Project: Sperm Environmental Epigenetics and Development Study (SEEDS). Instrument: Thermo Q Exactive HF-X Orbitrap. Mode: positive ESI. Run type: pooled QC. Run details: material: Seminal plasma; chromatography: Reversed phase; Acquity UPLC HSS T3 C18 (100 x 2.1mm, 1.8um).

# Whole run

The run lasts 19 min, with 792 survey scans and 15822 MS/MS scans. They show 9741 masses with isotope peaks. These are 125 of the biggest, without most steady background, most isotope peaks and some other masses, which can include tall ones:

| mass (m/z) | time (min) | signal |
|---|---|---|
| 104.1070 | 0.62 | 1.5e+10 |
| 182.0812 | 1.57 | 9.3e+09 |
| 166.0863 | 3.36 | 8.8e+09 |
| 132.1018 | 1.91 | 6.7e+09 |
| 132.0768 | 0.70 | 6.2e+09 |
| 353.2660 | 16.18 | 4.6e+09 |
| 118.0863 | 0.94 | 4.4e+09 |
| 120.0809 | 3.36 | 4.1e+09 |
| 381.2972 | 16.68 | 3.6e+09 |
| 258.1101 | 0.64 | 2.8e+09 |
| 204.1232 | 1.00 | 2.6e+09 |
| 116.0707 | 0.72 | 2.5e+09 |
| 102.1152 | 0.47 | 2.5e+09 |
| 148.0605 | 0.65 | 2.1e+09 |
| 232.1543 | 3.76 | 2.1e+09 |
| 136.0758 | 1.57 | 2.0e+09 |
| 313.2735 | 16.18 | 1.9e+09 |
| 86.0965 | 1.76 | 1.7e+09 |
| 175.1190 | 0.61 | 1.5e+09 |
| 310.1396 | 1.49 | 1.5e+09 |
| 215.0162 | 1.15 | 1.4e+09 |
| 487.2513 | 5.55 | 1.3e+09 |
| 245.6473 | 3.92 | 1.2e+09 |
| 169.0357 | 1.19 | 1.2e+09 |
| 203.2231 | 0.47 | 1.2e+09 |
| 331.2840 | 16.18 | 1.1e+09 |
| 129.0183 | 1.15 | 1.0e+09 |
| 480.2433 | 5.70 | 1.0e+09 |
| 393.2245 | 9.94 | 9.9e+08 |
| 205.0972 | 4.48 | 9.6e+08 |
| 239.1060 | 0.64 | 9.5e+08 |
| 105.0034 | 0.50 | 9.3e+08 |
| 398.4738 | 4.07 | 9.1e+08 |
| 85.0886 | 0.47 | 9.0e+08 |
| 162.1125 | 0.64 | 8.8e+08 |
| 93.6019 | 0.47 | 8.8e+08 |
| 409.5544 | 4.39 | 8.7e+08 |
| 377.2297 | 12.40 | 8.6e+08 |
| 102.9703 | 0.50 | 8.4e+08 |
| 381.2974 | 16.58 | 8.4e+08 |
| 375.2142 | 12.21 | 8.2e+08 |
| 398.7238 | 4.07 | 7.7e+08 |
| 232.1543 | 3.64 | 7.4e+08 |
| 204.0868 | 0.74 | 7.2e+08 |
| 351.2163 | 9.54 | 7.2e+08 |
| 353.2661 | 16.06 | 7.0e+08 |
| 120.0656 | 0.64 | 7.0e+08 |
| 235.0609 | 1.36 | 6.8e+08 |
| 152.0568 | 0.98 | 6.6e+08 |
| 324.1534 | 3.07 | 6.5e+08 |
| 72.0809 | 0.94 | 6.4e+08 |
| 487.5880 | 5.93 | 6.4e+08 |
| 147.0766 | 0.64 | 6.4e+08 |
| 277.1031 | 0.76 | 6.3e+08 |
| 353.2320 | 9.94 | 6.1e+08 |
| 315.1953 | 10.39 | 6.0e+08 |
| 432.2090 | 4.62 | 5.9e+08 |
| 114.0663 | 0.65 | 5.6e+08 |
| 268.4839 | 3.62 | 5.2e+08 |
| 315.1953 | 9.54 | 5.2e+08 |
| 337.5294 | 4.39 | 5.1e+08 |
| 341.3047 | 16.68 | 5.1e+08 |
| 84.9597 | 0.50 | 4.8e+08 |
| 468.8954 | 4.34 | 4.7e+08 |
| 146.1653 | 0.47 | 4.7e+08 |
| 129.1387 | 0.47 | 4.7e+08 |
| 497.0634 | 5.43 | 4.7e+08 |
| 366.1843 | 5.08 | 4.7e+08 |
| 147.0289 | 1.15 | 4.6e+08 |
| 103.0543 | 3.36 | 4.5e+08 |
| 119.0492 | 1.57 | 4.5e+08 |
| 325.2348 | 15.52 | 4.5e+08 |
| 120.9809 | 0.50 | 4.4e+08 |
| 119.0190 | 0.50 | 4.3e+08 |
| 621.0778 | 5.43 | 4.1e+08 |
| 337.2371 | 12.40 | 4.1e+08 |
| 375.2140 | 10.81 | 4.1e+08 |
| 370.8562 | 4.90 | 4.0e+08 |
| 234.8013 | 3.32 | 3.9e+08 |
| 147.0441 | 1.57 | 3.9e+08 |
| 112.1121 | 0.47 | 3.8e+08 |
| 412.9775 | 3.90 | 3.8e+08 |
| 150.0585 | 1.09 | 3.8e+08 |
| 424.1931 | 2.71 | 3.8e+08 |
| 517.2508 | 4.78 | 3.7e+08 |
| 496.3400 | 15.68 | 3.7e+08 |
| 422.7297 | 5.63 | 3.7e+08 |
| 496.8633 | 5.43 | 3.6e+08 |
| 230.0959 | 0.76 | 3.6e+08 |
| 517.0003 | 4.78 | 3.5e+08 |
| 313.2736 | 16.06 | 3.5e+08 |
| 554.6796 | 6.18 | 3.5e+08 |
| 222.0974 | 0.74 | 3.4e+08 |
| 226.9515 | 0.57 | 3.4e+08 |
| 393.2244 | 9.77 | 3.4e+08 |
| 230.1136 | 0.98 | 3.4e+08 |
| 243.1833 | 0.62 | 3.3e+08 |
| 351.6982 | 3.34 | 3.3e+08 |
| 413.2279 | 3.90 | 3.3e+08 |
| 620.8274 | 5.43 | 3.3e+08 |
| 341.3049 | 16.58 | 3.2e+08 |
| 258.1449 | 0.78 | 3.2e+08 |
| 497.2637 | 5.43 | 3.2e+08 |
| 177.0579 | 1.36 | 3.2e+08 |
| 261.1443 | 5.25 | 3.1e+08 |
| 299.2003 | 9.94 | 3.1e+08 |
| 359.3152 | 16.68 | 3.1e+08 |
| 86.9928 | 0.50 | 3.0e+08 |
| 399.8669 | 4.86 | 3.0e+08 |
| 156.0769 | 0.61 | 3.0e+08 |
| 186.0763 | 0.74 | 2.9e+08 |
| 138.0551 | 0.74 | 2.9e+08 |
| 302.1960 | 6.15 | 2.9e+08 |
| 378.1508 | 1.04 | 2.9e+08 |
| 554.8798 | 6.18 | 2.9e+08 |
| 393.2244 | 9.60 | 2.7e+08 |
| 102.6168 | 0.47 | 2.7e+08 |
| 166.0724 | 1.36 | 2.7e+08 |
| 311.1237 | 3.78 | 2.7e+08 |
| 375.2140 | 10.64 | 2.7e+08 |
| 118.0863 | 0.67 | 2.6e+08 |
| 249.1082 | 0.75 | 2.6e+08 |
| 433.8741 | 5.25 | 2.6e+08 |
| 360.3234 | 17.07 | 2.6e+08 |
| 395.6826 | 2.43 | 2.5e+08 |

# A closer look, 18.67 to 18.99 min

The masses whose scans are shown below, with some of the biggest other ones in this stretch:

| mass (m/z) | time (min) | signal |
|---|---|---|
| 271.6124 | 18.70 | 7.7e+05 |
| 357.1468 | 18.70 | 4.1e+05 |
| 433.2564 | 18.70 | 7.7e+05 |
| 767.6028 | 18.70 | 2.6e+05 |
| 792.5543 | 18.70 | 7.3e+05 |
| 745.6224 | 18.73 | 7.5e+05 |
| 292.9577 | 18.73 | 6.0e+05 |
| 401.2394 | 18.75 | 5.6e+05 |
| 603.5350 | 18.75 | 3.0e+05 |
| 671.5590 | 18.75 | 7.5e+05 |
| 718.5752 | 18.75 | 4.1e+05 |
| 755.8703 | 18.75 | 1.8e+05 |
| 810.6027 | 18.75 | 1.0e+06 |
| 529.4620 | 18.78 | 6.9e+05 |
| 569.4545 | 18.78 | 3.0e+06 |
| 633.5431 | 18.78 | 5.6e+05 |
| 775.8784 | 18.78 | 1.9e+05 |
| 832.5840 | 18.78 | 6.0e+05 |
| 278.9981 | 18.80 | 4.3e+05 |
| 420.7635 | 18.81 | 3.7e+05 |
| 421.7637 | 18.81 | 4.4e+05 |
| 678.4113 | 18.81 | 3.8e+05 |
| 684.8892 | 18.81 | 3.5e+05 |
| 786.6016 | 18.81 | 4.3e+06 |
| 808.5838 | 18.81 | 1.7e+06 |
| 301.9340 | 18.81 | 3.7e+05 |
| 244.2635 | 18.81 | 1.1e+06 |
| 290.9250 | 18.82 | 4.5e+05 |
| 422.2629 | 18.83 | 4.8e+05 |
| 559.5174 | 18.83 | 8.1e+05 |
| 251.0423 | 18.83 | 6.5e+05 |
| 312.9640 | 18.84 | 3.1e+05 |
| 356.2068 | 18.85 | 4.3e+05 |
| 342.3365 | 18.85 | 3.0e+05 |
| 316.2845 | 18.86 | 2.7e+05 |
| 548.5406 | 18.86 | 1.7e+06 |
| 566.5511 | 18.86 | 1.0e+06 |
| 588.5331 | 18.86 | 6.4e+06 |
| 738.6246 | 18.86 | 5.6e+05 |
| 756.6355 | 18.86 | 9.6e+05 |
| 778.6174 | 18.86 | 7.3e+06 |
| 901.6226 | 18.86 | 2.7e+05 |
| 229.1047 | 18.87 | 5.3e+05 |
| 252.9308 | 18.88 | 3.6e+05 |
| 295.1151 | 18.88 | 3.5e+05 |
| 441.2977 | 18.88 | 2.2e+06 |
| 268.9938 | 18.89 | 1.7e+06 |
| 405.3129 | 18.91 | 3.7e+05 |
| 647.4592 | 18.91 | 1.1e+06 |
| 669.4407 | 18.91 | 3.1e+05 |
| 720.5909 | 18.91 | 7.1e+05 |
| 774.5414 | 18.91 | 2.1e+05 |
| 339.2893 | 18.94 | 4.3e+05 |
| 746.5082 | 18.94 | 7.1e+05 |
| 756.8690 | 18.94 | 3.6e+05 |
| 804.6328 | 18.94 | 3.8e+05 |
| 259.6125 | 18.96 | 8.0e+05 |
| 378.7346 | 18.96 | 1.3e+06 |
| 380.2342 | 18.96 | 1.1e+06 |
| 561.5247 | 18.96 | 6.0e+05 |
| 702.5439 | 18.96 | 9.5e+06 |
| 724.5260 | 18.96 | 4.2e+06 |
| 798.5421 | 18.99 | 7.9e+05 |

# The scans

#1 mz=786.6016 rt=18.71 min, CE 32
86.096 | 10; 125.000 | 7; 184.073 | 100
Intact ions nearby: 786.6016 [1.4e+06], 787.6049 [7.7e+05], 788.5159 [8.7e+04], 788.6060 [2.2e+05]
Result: Composition C44H85NO8P+; not identified further. Class: Glycerophospholipids.
Peak formulas, by exact mass:
184.073 C5H15NO4P+
125.000 C2H6O4P+
86.096 C5H12N+

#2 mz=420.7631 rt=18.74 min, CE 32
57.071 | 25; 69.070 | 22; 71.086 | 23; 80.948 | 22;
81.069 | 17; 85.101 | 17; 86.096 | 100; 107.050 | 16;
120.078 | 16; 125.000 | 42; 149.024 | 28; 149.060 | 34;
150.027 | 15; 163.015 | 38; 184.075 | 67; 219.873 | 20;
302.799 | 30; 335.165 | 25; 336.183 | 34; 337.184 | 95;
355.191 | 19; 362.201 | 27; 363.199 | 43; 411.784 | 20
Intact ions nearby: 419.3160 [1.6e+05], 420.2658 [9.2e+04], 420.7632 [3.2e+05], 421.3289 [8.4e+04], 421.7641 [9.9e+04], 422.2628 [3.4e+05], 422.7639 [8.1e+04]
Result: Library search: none. Formula: undetermined. Small ions: 107.050 C7H7O+, 86.096 C5H12N+, 85.101 C6H13+, 81.069 C6H9+, 71.086 C5H11+, 69.070 C5H9+.

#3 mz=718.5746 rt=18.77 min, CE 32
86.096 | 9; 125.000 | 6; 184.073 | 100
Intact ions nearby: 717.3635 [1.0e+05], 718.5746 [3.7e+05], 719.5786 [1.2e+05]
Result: Level 3: PC O-32:1 | C40H80NO7P | [M+H]+.
Peak formulas, by exact mass:
184.073 C5H15NO4P+
125.000 C2H6O4P+
86.096 C5H12N+

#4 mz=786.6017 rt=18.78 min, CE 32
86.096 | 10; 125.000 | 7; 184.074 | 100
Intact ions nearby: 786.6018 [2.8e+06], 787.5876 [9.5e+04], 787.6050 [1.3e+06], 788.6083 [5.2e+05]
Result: Composition C44H85NO8P+; not identified further. Class: Glycerophospholipids.
Peak formulas, by exact mass:
184.074 C5H15NO4P+
125.000 C2H6O4P+
86.096 C5H12N+

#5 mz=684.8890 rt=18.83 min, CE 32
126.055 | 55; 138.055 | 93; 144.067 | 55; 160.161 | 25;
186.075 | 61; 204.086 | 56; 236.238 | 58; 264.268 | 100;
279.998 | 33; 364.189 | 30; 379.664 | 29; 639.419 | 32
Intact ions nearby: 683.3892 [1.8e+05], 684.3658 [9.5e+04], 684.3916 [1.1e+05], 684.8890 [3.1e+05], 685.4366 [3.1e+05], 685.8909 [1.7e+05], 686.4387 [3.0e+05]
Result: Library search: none. Formula: undetermined. Small ions: 138.055 C7H8NO2+, 126.055 C6H8NO2+. The spectrum may be mixed.

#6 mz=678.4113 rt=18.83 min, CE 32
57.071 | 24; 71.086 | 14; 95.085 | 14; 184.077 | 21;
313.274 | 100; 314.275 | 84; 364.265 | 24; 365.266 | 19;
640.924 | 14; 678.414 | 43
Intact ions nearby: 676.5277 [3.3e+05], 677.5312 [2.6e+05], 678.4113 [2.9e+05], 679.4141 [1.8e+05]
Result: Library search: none. Formula: undetermined. Small ions: 71.086 C5H11+, 57.071 C4H9+.

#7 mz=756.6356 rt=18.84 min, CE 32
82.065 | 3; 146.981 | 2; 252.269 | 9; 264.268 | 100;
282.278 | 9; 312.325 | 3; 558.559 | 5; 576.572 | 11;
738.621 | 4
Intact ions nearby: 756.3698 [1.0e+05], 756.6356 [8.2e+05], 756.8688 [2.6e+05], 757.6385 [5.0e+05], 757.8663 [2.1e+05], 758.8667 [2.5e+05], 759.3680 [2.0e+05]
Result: Lipid: HexCer 18:1;O2/20:0 (C44H85NO8, [M+H]+).
Peak formulas, by exact mass:
576.572 C38H74NO2+
558.559 C38H72NO+
282.278 C18H36NO+
264.268 C18H34N+
252.269 C17H34N+

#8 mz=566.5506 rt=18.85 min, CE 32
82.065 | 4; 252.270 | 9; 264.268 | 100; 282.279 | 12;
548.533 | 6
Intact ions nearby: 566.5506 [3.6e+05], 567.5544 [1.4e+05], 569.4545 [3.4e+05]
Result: ceramide; Cer 18:1;O2/18:0; C36H71NO3; [M+H]+. Double-bond positions are not determined.
Peak formulas, by exact mass:
282.279 C18H36NO+
264.268 C18H34N+
252.270 C17H34N+

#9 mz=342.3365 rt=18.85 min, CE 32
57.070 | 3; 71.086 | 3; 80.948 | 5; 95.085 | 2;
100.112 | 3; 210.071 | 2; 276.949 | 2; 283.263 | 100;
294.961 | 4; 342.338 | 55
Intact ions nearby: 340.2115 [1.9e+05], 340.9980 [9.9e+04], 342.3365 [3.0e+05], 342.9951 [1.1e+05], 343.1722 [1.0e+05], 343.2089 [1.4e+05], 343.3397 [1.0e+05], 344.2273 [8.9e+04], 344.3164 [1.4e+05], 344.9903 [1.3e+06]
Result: C21H44NO2+; most likely C21H44NO2 as [M]+. No structure assigned. Class: Organonitrogen compounds.
Structure candidates for C21H44NO2 [M]+, most likely first:
hexadecanoylcholine, CCCCCCCCCCCCCCCC(=O)OCC[N+](C)(C)C 0.53
none of these 0.47
Peak formulas, by exact mass:
342.338 precursor
283.263 C18H35O2+ loss of C3H9N

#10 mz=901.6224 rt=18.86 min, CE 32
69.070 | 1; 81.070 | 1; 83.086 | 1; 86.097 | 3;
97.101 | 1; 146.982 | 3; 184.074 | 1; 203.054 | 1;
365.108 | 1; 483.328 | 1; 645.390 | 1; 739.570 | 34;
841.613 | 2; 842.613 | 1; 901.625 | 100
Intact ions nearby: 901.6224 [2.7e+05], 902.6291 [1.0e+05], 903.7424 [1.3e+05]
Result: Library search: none. Formula: undetermined. Precursor loses C6H10O5 to 739.570. Small ions: 86.097 C5H12N+.

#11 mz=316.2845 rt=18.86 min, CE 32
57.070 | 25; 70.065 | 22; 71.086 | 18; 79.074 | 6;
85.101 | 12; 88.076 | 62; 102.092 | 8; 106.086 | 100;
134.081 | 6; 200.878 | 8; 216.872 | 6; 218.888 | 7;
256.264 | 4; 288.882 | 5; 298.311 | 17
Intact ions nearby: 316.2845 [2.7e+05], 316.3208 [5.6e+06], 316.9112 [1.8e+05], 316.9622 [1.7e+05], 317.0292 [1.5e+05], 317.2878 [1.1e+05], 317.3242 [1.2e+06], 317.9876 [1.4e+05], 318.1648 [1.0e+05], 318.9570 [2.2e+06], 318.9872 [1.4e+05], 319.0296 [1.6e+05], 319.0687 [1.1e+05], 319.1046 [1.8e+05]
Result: Composition C18H38NO3+; not identified further.
Structure candidates for C18H37NO3 [M+H]+, most likely first:
N,N-bis(2-hydroxyethyl)tetradecanamide, CCCCCCCCCCCCCC(=O)N(CCO)CCO 0.25
none of these 0.75
Peak formulas, by exact mass:
256.264 C16H34NO+ loss of C2H4O2
134.081 C5H12NO3+
106.086 C4H12NO2+
102.092 C5H12NO+
88.076 C4H10NO+
85.101 C6H13+
71.086 C5H11+
70.065 C4H8N+
57.070 C4H9+

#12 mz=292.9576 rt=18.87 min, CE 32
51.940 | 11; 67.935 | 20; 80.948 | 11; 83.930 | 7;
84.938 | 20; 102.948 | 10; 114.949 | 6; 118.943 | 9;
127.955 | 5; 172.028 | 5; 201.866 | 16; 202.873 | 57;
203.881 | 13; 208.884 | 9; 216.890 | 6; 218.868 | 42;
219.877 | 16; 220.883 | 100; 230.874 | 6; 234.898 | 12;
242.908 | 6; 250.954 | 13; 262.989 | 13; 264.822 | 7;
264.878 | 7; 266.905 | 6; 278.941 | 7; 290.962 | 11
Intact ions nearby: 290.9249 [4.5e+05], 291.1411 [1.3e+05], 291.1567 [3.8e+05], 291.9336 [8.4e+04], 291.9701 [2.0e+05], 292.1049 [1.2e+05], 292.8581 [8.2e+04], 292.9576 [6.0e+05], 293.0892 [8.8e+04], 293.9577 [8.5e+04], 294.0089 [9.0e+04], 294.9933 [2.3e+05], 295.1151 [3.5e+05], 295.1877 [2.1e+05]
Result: Reads as inorganic or metal-containing ion.

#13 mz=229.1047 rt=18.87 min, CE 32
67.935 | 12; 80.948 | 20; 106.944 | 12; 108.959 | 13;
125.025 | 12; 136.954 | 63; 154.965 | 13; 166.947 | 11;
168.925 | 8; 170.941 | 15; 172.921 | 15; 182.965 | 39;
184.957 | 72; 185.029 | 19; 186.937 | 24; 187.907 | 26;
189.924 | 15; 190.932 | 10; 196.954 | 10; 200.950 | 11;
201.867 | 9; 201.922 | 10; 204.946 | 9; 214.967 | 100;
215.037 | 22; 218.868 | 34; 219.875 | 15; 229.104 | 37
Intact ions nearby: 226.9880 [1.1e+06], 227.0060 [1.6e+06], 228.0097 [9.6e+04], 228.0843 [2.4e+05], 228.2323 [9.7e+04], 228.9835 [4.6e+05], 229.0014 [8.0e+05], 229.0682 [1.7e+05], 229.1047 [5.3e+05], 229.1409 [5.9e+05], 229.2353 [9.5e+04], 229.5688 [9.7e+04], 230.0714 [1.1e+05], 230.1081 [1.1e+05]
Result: Reads as inorganic or metal-containing ion. The spectrum may be mixed.

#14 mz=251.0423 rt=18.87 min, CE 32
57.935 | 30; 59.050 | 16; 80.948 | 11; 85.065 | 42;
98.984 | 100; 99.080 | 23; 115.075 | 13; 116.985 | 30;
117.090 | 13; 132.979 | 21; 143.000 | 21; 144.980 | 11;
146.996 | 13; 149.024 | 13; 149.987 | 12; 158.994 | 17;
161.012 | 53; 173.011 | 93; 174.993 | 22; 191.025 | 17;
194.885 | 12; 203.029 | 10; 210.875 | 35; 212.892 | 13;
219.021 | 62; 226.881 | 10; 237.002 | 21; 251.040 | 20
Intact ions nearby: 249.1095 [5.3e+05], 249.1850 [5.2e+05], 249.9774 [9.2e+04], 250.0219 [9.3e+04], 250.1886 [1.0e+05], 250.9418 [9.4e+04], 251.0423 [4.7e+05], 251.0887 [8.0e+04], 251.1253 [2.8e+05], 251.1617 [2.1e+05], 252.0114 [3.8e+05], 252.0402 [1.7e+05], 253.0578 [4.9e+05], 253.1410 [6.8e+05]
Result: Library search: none. Formula: undetermined. Small ions: 99.080 C6H11O+, 85.065 C5H9O+. The spectrum may be mixed.

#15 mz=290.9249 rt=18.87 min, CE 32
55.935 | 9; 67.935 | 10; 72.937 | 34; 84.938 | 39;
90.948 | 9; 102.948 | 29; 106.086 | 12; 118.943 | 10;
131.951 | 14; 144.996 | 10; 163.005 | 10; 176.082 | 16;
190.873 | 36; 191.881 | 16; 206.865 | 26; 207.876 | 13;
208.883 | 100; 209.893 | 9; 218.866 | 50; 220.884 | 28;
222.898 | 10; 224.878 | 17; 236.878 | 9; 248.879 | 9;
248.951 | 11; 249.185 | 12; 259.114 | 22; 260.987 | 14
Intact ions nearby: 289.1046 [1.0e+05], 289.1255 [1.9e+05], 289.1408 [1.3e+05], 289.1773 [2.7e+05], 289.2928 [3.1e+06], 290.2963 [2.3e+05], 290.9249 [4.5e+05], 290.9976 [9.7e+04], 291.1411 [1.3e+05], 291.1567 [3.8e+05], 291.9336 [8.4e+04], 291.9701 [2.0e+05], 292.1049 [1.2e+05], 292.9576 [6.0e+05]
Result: Reads as inorganic or metal-containing ion. The spectrum may be mixed.

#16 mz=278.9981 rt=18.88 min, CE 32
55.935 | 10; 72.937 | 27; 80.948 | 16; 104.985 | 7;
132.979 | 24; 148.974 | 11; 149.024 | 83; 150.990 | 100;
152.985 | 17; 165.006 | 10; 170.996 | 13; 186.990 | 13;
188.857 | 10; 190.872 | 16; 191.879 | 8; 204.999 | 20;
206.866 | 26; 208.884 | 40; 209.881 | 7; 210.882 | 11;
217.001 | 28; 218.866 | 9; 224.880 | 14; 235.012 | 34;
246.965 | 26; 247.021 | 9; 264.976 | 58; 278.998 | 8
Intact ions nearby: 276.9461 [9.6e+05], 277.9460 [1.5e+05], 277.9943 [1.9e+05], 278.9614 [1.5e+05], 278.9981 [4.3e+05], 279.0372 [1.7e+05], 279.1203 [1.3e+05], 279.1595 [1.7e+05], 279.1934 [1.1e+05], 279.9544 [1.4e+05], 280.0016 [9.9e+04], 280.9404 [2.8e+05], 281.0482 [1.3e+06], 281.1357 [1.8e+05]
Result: Reads as inorganic or metal-containing ion. The spectrum may be mixed.

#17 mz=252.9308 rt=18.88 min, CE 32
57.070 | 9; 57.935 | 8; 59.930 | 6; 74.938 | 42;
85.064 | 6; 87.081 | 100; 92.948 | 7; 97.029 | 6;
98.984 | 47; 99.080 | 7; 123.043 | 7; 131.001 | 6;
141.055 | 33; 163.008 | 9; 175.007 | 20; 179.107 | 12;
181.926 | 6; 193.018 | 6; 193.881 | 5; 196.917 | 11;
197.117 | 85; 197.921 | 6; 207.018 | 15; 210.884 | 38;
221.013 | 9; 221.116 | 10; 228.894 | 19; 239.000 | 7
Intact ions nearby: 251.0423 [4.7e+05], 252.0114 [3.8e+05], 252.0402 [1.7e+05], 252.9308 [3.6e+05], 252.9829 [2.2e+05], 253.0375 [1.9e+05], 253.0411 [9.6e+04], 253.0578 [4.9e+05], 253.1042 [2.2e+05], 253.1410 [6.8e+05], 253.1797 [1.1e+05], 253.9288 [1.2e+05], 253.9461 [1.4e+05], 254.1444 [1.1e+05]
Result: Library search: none. Formula: undetermined. Precursor loses C3H6 to 210.884. The spectrum may be mixed.

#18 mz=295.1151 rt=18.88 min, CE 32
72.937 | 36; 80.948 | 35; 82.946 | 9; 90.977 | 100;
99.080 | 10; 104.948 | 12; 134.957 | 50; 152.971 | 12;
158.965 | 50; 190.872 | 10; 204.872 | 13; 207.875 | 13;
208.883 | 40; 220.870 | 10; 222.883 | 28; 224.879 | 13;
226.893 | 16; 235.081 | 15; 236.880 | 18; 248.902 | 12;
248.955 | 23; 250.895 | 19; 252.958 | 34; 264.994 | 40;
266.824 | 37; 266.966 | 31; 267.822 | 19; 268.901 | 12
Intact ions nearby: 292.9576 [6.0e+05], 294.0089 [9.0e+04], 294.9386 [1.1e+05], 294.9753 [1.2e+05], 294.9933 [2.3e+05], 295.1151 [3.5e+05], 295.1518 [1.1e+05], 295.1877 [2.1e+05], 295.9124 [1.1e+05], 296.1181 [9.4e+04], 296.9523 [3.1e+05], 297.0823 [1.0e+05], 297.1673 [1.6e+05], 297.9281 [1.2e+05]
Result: Reads as inorganic or metal-containing ion. The spectrum may be mixed.

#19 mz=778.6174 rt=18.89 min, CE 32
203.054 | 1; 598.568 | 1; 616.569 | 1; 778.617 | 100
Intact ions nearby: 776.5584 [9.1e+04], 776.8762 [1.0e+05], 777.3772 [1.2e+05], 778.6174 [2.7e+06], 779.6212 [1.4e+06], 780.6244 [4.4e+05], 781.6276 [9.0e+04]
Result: Appears at about the same time as scan 7, and together they fit one molecule, C44H85NO8, as [M+H]+ there and [M+Na]+ here. Lipid HexCer 38:1;O2 (C44H85NO8, [M+Na]+); chains and positions are not fixed. Another ion of the same compound would help confirm this.
Peak formulas, by exact mass:
778.617 precursor
616.569 C40H74NO3+
203.054 C6H12NaO6+

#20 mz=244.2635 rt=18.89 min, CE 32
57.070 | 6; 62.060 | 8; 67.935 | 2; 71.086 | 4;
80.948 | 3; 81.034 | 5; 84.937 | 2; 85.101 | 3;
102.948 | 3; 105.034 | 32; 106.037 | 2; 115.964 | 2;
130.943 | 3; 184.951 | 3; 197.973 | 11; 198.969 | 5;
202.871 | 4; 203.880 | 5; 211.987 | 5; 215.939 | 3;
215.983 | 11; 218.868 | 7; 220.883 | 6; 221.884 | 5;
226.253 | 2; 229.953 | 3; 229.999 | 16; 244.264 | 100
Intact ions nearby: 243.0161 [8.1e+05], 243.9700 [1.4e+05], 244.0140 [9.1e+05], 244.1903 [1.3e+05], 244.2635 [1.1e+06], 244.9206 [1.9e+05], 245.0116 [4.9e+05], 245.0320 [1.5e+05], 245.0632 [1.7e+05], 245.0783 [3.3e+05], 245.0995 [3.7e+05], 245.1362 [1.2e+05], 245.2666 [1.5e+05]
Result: C15H34NO+; most likely C15H33NO as [M+H]+. No structure assigned. The spectrum may be mixed.

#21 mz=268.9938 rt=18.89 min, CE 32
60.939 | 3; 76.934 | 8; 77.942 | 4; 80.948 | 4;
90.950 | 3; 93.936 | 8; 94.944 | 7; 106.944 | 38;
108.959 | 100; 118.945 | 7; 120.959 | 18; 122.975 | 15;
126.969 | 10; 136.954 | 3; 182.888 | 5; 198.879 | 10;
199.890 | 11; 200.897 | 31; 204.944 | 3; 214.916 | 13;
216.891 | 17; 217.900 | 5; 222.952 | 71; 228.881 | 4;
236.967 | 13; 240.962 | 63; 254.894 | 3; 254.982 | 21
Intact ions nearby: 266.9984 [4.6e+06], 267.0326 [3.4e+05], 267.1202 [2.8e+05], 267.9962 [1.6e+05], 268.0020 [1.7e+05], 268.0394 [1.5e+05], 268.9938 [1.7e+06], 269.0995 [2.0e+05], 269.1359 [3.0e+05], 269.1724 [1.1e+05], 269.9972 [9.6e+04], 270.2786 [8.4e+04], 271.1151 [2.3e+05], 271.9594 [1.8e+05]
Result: Reads as inorganic or metal-containing ion.

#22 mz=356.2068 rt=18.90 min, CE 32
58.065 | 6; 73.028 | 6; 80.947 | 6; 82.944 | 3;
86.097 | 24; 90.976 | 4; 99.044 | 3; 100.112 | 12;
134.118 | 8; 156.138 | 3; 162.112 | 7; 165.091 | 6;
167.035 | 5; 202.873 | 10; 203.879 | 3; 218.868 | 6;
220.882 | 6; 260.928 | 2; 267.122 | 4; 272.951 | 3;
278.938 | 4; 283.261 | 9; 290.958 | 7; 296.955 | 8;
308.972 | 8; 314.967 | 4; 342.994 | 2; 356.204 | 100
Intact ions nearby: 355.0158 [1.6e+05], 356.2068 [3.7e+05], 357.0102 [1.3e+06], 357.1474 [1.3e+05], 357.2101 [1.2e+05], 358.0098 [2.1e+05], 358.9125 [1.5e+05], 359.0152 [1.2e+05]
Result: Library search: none. Formula: undetermined. Small ions: 134.118 C6H16NO2+, 100.112 C6H14N+, 86.097 C5H12N+, 73.028 C3H5O2+, 58.065 C3H8N+. Possible markers: 86.097 (leucine or isoleucine immonium).

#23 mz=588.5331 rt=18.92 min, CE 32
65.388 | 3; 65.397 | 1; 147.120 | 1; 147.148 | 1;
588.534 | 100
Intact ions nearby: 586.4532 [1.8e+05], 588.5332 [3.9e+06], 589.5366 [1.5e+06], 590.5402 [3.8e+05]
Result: Comes out with scan 8, and the two masses fit one molecule, C36H71NO3, as [M+H]+ there and [M+Na]+ here. So this ion is probably C36H71NNaO3+.

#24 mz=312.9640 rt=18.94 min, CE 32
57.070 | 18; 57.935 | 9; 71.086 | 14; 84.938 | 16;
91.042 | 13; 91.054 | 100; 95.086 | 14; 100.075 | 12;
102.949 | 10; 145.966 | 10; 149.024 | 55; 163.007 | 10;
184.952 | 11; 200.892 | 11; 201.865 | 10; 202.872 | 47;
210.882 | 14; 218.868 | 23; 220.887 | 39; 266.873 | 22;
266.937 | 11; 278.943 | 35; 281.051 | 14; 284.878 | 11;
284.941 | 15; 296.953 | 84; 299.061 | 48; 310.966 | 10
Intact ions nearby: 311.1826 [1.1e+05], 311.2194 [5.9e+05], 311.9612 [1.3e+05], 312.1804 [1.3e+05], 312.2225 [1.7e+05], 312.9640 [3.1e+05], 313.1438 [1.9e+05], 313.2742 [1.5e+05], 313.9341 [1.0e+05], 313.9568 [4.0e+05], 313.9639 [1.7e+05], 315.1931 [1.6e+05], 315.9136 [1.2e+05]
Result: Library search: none. Formula: undetermined. Small ions: 95.086 C7H11+, 91.054 C7H7+, 71.086 C5H11+, 57.070 C4H9+. Possible markers: 91.054 (benzyl or tropylium). The spectrum may be mixed.

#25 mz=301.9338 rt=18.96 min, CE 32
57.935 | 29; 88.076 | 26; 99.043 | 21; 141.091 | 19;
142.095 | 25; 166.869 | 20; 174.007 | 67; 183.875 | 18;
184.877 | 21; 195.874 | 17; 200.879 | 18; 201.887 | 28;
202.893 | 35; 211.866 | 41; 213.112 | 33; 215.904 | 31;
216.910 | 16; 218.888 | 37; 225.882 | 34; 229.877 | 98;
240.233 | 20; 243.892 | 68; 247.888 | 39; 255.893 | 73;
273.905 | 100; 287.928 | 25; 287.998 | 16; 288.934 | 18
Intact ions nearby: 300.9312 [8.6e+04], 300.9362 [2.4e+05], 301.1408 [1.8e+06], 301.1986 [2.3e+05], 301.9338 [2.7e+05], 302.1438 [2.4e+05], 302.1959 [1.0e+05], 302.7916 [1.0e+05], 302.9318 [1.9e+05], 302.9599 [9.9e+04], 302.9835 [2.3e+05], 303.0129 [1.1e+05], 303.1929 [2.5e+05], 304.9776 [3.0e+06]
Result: Reads as inorganic or metal-containing ion. The spectrum may be mixed.

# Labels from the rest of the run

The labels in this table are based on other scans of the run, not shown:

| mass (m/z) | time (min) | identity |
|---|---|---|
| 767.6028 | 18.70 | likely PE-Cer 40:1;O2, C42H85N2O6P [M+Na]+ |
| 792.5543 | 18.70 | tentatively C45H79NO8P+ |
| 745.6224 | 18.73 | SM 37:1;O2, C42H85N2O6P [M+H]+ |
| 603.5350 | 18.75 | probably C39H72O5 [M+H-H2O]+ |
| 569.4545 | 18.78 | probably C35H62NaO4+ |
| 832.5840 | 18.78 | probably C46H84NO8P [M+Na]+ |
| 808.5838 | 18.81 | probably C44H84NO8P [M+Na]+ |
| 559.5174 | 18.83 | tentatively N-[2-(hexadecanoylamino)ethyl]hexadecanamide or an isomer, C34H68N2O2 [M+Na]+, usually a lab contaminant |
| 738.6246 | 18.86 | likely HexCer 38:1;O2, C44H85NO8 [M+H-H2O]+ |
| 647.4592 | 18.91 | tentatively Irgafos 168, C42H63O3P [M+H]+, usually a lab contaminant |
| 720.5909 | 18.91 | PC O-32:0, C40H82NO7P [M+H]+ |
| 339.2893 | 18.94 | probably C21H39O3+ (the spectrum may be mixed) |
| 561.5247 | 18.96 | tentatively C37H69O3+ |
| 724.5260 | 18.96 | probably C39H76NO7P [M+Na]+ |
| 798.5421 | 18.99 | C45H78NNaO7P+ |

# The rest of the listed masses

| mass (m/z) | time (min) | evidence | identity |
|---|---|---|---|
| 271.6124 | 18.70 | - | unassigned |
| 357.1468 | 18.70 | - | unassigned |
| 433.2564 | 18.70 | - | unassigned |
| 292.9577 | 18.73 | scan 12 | probably an inorganic or metal-containing ion |
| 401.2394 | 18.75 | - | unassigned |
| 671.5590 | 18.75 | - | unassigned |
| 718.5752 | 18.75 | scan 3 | PC O-32:1, C40H80NO7P [M+H]+ |
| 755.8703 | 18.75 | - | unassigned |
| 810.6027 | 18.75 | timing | probably [M+H]+ of the molecule that gives 832.5840 (C46H84NO8P) |
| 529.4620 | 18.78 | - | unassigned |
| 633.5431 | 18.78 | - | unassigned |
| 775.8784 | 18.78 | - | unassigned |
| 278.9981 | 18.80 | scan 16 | probably an inorganic or metal-containing ion |
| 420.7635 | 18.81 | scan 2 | unassigned |
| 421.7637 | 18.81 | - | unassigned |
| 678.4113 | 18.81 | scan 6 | unassigned |
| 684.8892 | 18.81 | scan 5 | unassigned |
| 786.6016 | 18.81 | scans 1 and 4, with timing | probably [M+H]+ of the molecule that gives 808.5838 (C44H84NO8P) |
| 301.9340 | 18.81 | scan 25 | probably an inorganic or metal-containing ion |
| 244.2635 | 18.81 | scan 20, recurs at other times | probably C15H33NO [M+H]+ (the spectrum may be mixed) (perhaps background, or a peak's tail) |
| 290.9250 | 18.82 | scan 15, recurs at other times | probably an inorganic or metal-containing ion (perhaps background, or a peak's tail) |
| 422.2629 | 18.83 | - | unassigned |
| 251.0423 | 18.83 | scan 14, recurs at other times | unassigned (perhaps background, or a peak's tail) |
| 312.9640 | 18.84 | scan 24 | unassigned |
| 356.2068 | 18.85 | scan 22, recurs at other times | unassigned (perhaps background, or a peak's tail) |
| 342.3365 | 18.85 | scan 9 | probably C21H44NO2 [M]+ |
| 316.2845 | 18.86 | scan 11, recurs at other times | C18H38NO3+ (perhaps background, or a peak's tail) |
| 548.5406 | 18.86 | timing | probably [M+H-H2O]+ of the molecule that gives 566.5511 (Cer 18:1;O2/18:0) |
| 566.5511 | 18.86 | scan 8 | Cer 18:1;O2/18:0, C36H71NO3 [M+H]+ |
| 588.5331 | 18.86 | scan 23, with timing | probably [M+Na]+ of the molecule that gives 566.5511 (Cer 18:1;O2/18:0) |
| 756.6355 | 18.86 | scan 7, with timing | probably [M+H]+ of the molecule that gives 778.6174 (likely HexCer 38:1;O2) |
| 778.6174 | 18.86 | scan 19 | likely HexCer 38:1;O2, C44H85NO8 [M+Na]+ |
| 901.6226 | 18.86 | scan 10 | unassigned |
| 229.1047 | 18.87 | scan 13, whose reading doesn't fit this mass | unassigned |
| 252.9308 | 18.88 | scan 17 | unassigned |
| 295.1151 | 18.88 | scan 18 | probably an inorganic or metal-containing ion |
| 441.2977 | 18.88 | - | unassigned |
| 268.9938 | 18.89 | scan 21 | probably an inorganic or metal-containing ion |
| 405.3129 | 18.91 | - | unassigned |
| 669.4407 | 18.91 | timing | probably [M+Na]+ of the molecule that gives 647.4592 (tentatively Irgafos 168), usually a lab contaminant |
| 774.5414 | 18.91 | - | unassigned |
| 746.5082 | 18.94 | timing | probably [M+2Na-H]+ of the molecule that gives 724.5260 (C39H76NO7P) |
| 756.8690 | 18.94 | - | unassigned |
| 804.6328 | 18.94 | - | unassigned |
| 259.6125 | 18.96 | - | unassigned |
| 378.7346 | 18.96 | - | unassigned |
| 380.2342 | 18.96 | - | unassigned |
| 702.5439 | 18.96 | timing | probably [M+H]+ of the molecule that gives 724.5260 (C39H76NO7P) |

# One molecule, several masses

- At 18.78 min, 2 masses probably come from one molecule, C46H84NO8P: 832.5840 [M+Na]+ and 810.6027 [M+H]+.
- At 18.81 min, 2 masses probably come from one molecule, C44H84NO8P: 808.5838 [M+Na]+ and 786.6016 [M+H]+.
- At 18.86 min, 2 masses probably come from one molecule, likely HexCer 38:1;O2 (C44H85NO8): 778.6174 [M+Na]+ and 756.6355 [M+H]+.
- At 18.86 min, 3 masses probably come from one molecule, Cer 18:1;O2/18:0 (C36H71NO3): 566.5511 [M+H]+, 588.5331 [M+Na]+ and 548.5406 [M+H-H2O]+.
- At 18.91 min, 2 masses probably come from one molecule, tentatively Irgafos 168 (C42H63O3P), usually a lab contaminant: 647.4592 [M+H]+ and 669.4407 [M+Na]+.
- At 18.96 min, 3 masses probably come from one molecule, C39H76NO7P: 724.5260 [M+Na]+, 702.5439 [M+H]+ and 746.5082 [M+2Na-H]+.